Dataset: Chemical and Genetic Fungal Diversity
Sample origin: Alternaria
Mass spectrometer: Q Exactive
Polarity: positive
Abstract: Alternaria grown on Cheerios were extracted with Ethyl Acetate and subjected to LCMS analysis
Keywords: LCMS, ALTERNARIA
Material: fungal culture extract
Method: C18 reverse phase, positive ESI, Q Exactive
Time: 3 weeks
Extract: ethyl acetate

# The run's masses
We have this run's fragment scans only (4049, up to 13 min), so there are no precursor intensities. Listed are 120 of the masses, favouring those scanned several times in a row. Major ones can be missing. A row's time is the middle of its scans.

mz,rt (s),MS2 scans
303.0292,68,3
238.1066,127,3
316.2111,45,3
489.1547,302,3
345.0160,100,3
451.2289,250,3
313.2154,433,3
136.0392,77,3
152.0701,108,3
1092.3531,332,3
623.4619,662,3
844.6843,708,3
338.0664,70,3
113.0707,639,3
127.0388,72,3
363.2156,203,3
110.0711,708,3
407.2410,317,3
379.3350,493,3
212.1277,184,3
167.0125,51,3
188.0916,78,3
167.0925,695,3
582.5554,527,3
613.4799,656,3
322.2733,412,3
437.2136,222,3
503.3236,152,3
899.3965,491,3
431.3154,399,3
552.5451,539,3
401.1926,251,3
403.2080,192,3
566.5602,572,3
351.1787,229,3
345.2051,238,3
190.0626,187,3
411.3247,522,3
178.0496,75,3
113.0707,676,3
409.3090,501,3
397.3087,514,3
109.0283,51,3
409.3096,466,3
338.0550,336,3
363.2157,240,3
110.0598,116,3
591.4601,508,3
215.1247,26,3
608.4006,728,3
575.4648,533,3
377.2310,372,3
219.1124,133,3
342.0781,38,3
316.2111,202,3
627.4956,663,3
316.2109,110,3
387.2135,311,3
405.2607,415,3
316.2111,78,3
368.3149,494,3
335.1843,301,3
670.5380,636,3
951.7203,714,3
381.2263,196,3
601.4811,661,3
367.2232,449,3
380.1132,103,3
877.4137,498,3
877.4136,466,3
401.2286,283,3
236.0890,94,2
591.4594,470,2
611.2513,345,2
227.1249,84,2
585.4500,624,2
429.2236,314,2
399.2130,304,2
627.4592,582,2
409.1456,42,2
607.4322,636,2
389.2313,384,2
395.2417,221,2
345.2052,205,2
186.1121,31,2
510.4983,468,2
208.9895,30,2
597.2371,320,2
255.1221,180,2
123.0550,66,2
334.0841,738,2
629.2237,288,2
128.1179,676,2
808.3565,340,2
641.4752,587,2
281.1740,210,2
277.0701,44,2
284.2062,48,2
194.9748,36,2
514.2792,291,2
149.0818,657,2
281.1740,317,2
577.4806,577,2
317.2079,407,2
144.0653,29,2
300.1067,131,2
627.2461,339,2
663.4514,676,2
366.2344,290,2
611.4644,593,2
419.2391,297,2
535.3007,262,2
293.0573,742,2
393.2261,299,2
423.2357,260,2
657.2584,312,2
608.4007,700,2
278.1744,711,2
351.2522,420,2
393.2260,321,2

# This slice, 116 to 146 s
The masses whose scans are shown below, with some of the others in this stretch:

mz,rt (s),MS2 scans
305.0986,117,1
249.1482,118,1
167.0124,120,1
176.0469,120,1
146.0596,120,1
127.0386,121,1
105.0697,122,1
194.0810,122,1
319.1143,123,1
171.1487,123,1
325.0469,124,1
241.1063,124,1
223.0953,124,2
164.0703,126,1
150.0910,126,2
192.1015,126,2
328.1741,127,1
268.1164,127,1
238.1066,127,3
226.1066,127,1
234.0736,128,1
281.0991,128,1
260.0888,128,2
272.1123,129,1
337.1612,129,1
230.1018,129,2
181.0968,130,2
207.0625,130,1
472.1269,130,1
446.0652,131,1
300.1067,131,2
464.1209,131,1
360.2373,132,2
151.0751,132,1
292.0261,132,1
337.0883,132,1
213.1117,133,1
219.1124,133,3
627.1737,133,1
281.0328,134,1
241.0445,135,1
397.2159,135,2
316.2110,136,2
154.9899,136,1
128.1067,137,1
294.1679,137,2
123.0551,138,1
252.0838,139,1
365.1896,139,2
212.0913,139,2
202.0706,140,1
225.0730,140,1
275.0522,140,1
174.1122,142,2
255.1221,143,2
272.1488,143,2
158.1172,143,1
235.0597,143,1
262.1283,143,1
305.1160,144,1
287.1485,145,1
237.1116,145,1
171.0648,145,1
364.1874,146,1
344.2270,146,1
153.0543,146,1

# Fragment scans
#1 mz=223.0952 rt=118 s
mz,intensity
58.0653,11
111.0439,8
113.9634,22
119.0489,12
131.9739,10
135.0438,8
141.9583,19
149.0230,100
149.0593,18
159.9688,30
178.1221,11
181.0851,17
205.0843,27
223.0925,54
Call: Neutral losses: H2O to 205.0843, C2H2O to 181.0851. Low-mass fragments fit 111.0439 C6H7O2+, 58.0653 C3H8N+.

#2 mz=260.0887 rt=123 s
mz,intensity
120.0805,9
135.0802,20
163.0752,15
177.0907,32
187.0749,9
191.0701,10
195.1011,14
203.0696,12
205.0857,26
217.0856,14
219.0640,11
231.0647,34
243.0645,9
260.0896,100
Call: Tentative composition C12H15NNaO4+. This scan alone may not settle the call.
Peak formulas, by exact mass: 120.0805 = C8H10N+ (C4H5NaO4 lost); 135.0802 = C9H11O+ (C3H4NNaO3 lost); 163.0752 = C10H11O2+ (C2H4NNaO2 lost); 177.0907 = C11H13O2+ (CH2NNaO2 lost); 187.0749 = C12H11O2+; 191.0701 = C11H11O3+ (CH4NNaO lost); 195.1011 = C11H15O3+ (CNNaO lost); 203.0696 = C12H11O3+; 205.0857 = C12H13O3+ (H2NNaO lost); 219.0640 = C12H11O4+; 260.0896 = C12H15NNaO4+ precursor
Structure candidates for C12H15NO4 [M+Na]+, most likely first: 0.06 2-[(4-propoxybenzoyl)amino]acetic acid, CCCOc1ccc(C(=O)NCC(=O)O)cc1; 0.06 CCOC(=O)CNC(=O)c1ccc(OC)cc1; 0.03 2-[(4-propan-2-yloxybenzoyl)amino]acetic acid, CC(C)Oc1ccc(C(=O)NCC(=O)O)cc1; 0.85 not listed

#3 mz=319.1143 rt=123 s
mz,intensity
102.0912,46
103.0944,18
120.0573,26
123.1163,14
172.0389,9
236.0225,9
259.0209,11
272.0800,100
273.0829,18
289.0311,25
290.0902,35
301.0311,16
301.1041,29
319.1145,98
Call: Tentative composition C15H20NaO6+. Another ion of the same compound would help confirm this. Some main peaks are unassigned, so the spectrum may be mixed.

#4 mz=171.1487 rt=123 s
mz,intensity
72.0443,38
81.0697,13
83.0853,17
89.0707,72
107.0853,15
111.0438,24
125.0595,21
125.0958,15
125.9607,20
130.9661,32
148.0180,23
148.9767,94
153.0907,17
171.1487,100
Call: Tentative composition C9H19N2O+.

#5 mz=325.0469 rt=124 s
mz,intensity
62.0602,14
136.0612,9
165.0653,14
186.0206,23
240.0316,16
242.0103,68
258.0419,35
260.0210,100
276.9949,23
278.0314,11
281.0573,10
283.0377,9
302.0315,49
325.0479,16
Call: Neutral losses: CO2 to 281.0573. Low-mass fragments fit 136.0612 C5H6N5+, 62.0602 C2H8NO+.

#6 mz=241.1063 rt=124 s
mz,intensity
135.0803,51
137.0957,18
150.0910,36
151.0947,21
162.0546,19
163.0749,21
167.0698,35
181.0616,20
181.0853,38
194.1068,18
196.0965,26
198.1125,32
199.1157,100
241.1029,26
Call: Likely formula C12H16O5 ([M+H]+, ion C12H17O5+).
Peak formulas, by exact mass: 135.0803 = C9H11O+ (C3H6O4 lost); 137.0957 = C9H13O+ (C3H4O4 lost); 163.0749 = C10H11O2+ (C2H6O3 lost); 167.0698 = C9H11O3+ (C3H6O2 lost); 181.0853 = C10H13O3+ (C2H4O2 lost)

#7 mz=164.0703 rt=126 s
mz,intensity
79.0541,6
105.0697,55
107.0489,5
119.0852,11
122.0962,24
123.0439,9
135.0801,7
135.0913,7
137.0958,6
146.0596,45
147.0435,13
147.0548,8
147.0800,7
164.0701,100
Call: Tentative composition C9H10NO2+.
Peak formulas, by exact mass: 79.0541 = C6H7+ (C3H3NO2 lost); 105.0697 = C8H9+ (CHNO2 lost); 107.0489 = C7H7O+ (C2H3NO lost); 123.0439 = C7H7O2+ (C2H3N lost); 146.0596 = C9H8NO+ (H2O lost); 147.0435 = C9H7O2+ (NH3 lost); 164.0701 = C9H10NO2+ precursor

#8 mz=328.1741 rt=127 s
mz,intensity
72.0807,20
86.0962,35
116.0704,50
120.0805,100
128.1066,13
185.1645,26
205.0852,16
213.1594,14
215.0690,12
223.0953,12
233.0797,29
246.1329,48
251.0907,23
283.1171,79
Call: Tentative composition C16H26NO6+. This scan alone may not settle the call.
Peak formulas, by exact mass: 215.0690 = C13H11O3+; 223.0953 = C12H15O4+ (C4H11NO2 lost); 233.0797 = C13H13O4+; 246.1329 = C11H20NO5+ (C5H6O lost); 251.0907 = C13H15O5+; 283.1171 = C14H19O6+ (C2H7N lost)

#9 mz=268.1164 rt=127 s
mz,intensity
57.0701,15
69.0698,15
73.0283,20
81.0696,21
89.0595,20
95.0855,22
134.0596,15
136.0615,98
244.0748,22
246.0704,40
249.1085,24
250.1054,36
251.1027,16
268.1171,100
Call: Tentative composition C13H18NO5+. This scan alone may not settle the call.

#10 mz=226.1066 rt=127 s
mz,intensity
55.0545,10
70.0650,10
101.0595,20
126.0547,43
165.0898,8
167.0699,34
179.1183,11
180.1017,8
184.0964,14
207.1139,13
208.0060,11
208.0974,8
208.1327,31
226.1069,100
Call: Likely formula C11H15NO4 ([M+H]+, ion C11H16NO4+).
Peak formulas, by exact mass: 55.0545 = C4H7+ (C7H9NO4 lost); 70.0650 = C4H8N+ (C7H8O4 lost); 101.0595 = C5H9O2+ (C6H7NO2 lost); 126.0547 = C6H8NO2+ (C5H8O2 lost); 165.0898 = C10H13O2+ (CH3NO2 lost); 167.0699 = C9H11O3+ (C2H5NO lost); 180.1017 = C10H14NO2+ (CH2O2 lost); 184.0964 = C9H14NO3+ (C2H2O lost); 226.1069 = C11H16NO4+ precursor

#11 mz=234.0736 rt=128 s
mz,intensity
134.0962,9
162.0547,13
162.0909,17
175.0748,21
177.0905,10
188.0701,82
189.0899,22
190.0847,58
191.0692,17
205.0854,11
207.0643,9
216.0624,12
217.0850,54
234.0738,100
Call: Tentative composition C10H13NNaO4+. Another ion of the same compound would help confirm this.

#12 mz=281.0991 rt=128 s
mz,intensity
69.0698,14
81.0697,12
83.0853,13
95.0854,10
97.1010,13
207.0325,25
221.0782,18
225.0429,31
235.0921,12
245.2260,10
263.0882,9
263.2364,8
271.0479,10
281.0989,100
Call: Tentative composition C12H18NaO6+.
Peak formulas, by exact mass: 69.0698 = C5H9+; 81.0697 = C6H9+; 83.0853 = C6H11+ (C6H7NaO6 lost); 95.0854 = C7H11+ (C5H7NaO6 lost); 97.1010 = C7H13+ (C5H5NaO6 lost); 221.0782 = C10H14NaO4+ (C2H4O2 lost); 263.0882 = C12H16NaO5+ (H2O lost); 281.0989 = C12H18NaO6+ precursor

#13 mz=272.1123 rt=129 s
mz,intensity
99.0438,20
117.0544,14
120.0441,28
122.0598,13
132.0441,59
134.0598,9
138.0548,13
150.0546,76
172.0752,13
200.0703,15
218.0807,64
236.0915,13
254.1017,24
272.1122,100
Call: Likely O=C(O)c1ccccc1NCC(O)C(O)C(O)CO (C12H17NO6, [M+H]+).
Peak formulas, by exact mass: 99.0438 = C5H7O2+ (C7H11NO4 lost); 117.0544 = C5H9O3+ (C7H9NO3 lost); 120.0441 = C7H6NO+ (C5H12O5 lost); 122.0598 = C7H8NO+ (C5H10O5 lost); 132.0441 = C8H6NO+; 134.0598 = C8H8NO+ (C4H10O5 lost); 138.0548 = C7H8NO2+ from *Nc1ccccc1C(=O)O; 150.0546 = C8H8NO2+ from *CNc1ccccc1C(=O)O; 172.0752 = C11H10NO+; 200.0703 = C12H10NO2+; 218.0807 = C12H12NO3+ (3 H2O lost); 236.0915 = C12H14NO4+ (2 H2O lost); 254.1017 = C12H16NO5+ (H2O lost); 272.1122 = C12H18NO6+ precursor
Structure candidates for C12H17NO6 [M+H]+, most likely first: 0.70 O=C(O)c1ccccc1NCC(O)C(O)C(O)CO; 0.30 not listed

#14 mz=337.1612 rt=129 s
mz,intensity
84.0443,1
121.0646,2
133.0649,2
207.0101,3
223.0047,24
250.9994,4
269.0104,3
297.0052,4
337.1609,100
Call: Tentative composition C16H26NaO6+. Another ion of the same compound would help confirm this.

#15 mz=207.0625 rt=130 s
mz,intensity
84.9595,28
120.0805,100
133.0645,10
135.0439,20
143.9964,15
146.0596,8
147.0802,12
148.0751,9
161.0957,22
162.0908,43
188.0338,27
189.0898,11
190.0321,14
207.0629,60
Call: No confident match or formula.

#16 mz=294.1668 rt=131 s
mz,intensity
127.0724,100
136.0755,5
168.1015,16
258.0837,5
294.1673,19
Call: Likely formula C14H25NO4 ([M+Na]+, ion C14H25NNaO4+). Another ion of the same compound would help confirm this.
Peak formulas, by exact mass: 127.0724 = C5H12NaO2+ (C9H13NO2 lost); 136.0755 = C8H10NO+; 168.1015 = C9H14NO2+ (C5H11NaO2 lost); 294.1673 = C14H25NNaO4+ precursor

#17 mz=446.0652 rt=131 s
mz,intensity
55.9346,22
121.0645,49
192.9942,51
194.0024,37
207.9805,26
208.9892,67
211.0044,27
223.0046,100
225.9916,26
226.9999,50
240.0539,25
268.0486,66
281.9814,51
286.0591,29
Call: Likely iron adduct ion: FeC17H25NO7Cl+.

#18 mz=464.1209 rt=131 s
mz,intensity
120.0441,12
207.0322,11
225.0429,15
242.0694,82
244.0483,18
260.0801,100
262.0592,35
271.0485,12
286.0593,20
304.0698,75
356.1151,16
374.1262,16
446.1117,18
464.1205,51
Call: Neutral losses: H2O to 446.1117. Ranked ion formulas (unconfirmed): C18H26NO11S+, score 0.48.

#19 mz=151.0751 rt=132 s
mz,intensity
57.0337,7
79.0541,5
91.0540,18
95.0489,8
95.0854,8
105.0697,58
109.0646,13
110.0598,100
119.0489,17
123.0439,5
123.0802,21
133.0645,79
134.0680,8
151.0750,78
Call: The ion is C9H11O2+.
Peak formulas, by exact mass: 57.0337 = C3H5O+ (C6H6O lost); 79.0541 = C6H7+ (C3H4O2 lost); 91.0540 = C7H7+ (C2H4O2 lost); 95.0489 = C6H7O+ (C3H4O lost); 95.0854 = C7H11+ (C2O2 lost); 105.0697 = C8H9+ (CH2O2 lost); 109.0646 = C7H9O+ (C2H2O lost); 119.0489 = C8H7O+ (CH4O lost); 123.0439 = C7H7O2+ (C2H4 lost); 123.0802 = C8H11O+ (CO lost); 133.0645 = C9H9O+ (H2O lost); 151.0750 = C9H11O2+ precursor

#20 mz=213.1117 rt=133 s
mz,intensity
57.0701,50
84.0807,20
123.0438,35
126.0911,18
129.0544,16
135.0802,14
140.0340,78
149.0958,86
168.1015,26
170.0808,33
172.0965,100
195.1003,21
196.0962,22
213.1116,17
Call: Neutral losses: H2O to 195.1003, CH2O2 + H2O to 149.0958. Low-mass fragments fit 172.0965 C8H14NO3+, 170.0808 C8H12NO3+, 149.0958 C10H13O+, 140.0340 C6H6NO3+, 135.0802 C9H11O+, 129.0544 C6H9O3+, 123.0438 C7H7O2+, 84.0807 C5H10N+, 57.0701 C4H9+.

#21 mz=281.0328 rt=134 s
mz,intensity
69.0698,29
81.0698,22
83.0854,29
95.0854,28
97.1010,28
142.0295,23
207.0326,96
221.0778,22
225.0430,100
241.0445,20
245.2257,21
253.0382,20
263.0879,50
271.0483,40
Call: Likely metal adduct ion.

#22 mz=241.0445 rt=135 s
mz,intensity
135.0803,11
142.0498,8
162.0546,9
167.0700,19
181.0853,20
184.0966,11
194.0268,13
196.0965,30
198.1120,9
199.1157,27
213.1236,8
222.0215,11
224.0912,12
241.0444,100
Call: Low-mass fragments fit 142.0498 C6H8NO3+.

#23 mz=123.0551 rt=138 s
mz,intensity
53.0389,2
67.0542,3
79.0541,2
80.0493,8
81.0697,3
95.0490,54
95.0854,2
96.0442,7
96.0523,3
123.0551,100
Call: The ion is C6H7N2O+.

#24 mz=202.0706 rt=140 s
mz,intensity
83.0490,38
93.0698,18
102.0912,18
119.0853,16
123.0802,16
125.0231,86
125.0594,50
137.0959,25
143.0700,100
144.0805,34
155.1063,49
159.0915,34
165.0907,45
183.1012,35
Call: Tentative composition C8H12NO5+.
Peak formulas, by exact mass: 83.0490 = C5H7O+ (C3H5NO4 lost); 93.0698 = C7H9+ (CH3NO5 lost); 125.0231 = C6H5O3+ (C2H7NO2 lost); 125.0594 = C7H9O2+ (CH3NO3 lost); 143.0700 = C7H11O3+ (CHNO2 lost)

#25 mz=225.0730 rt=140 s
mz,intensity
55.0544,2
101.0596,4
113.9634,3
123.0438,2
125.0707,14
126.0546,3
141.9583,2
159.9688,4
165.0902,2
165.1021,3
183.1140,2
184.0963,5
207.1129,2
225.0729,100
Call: Tentative composition C9H14NaO5+.

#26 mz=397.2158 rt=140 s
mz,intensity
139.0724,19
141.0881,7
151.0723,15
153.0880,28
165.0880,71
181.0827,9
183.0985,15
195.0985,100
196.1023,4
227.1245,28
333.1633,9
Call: Unknown.

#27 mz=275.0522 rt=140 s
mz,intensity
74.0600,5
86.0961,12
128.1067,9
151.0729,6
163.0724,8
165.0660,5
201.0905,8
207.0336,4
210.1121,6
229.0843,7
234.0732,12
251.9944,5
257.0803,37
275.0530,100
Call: Low-mass fragments fit 74.0600 C3H8NO+.

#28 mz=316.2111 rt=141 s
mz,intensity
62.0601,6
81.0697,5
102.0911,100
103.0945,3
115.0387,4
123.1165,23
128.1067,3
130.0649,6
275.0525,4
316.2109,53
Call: Likely formula C16H29NO5 ([M+H]+, ion C16H30NO5+). Likely class: Fatty Acyls.
Peak formulas, by exact mass: 62.0601 = C2H8NO+; 81.0697 = C6H9+; 102.0911 = C5H12NO+; 123.1165 = C9H15+ (C7H15NO5 lost); 130.0649 = C9H8N+; 316.2109 = C16H30NO5+ precursor
Structure candidates for C16H29NO5 [M+H]+, most likely first: 0.11 COC(=O)CCC(=O)OCCN1C(C)(C)CC(O)CC1(C)C; 0.03 CC1(C)CC(OC(=O)CCCC(=O)O)CC(C)(C)N1CCO (in silico); 0.03 COC(=O)CCC(=O)OC1CC(C)(C)N(CCO)C(C)(C)C1 (in silico); 0.83 not listed

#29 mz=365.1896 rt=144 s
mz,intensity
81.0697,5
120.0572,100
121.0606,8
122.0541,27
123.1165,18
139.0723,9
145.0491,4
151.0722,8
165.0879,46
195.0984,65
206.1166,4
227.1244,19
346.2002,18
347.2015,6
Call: Tentative composition C17H31ClNO5+. What was isolated is the M+1 isotope of that ion.

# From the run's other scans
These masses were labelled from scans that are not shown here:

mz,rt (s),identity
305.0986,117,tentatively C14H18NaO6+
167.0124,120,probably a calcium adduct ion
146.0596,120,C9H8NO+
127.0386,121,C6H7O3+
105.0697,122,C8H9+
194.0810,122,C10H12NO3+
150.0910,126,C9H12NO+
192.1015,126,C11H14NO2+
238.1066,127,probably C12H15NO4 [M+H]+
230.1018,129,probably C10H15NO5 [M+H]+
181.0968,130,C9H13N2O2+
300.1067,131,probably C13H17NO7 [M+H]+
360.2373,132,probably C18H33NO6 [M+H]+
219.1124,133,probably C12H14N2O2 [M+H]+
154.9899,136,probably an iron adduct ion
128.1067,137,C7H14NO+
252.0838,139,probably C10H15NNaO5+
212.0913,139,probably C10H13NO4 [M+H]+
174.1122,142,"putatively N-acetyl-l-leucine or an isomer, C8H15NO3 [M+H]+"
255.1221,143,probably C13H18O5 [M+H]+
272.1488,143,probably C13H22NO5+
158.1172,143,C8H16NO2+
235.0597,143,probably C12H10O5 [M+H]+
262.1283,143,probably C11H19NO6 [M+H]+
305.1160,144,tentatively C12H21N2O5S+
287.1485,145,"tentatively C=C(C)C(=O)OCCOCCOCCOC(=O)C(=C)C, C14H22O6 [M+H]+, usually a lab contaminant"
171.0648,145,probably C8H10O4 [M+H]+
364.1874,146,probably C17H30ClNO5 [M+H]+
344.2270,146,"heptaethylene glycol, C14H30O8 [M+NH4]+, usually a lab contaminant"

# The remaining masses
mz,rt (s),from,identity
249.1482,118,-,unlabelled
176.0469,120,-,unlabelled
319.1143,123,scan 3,tentatively C15H20NaO6+ (the spectrum may be mixed)
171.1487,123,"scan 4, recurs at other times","tentatively C9H19N2O+ (perhaps background, or a peak's tail)"
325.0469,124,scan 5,unlabelled
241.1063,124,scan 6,probably C12H16O5 [M+H]+
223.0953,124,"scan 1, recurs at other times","unlabelled (perhaps background, or a peak's tail)"
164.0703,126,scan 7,tentatively C9H10NO2+
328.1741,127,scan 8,tentatively C16H26NO6+
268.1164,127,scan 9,tentatively C13H18NO5+
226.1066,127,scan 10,probably C11H15NO4 [M+H]+
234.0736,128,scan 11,tentatively C10H13NNaO4+
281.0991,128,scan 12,tentatively C12H18NaO6+
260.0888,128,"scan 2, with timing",probably [M+Na]+ of the molecule that gives 238.1066 (C12H15NO4)
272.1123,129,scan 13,"likely O=C(O)c1ccccc1NCC(O)C(O)C(O)CO, C12H17NO6 [M+H]+"
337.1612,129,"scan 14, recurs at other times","tentatively C16H26NaO6+ (perhaps background, or a peak's tail)"
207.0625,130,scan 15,unlabelled
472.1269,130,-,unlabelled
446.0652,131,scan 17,probably an iron adduct ion
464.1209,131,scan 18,unlabelled
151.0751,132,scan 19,C9H11O2+
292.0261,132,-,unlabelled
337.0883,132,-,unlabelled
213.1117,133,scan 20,unlabelled
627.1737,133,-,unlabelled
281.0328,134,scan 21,probably a metal adduct ion
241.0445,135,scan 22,unlabelled
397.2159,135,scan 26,unlabelled
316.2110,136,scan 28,probably C16H29NO5 [M+H]+
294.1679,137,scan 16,probably C14H25NO4 [M+Na]+
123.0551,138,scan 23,probably C6H7N2O+
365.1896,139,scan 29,perhaps an isotope peak of C17H31ClNO5+
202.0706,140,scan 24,tentatively C8H12NO5+
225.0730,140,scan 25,tentatively C9H14NaO5+
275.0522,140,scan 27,unlabelled
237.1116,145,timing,probably [M+H-H2O]+ of the molecule that gives 255.1221 (C13H18O5)
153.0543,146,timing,probably [M+H-H2O]+ of the molecule that gives 171.0648 (C8H10O4)

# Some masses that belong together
- At 127 s, 2 masses probably come from one molecule, C12H15NO4: 238.1066 [M+H]+ and 260.0888 [M+Na]+.
- At 143 s, 2 masses probably come from one molecule, C13H18O5: 255.1221 [M+H]+ and 237.1116 [M+H-H2O]+.
- At 145 s, 2 masses probably come from one molecule, C8H10O4: 171.0648 [M+H]+ and 153.0543 [M+H-H2O]+.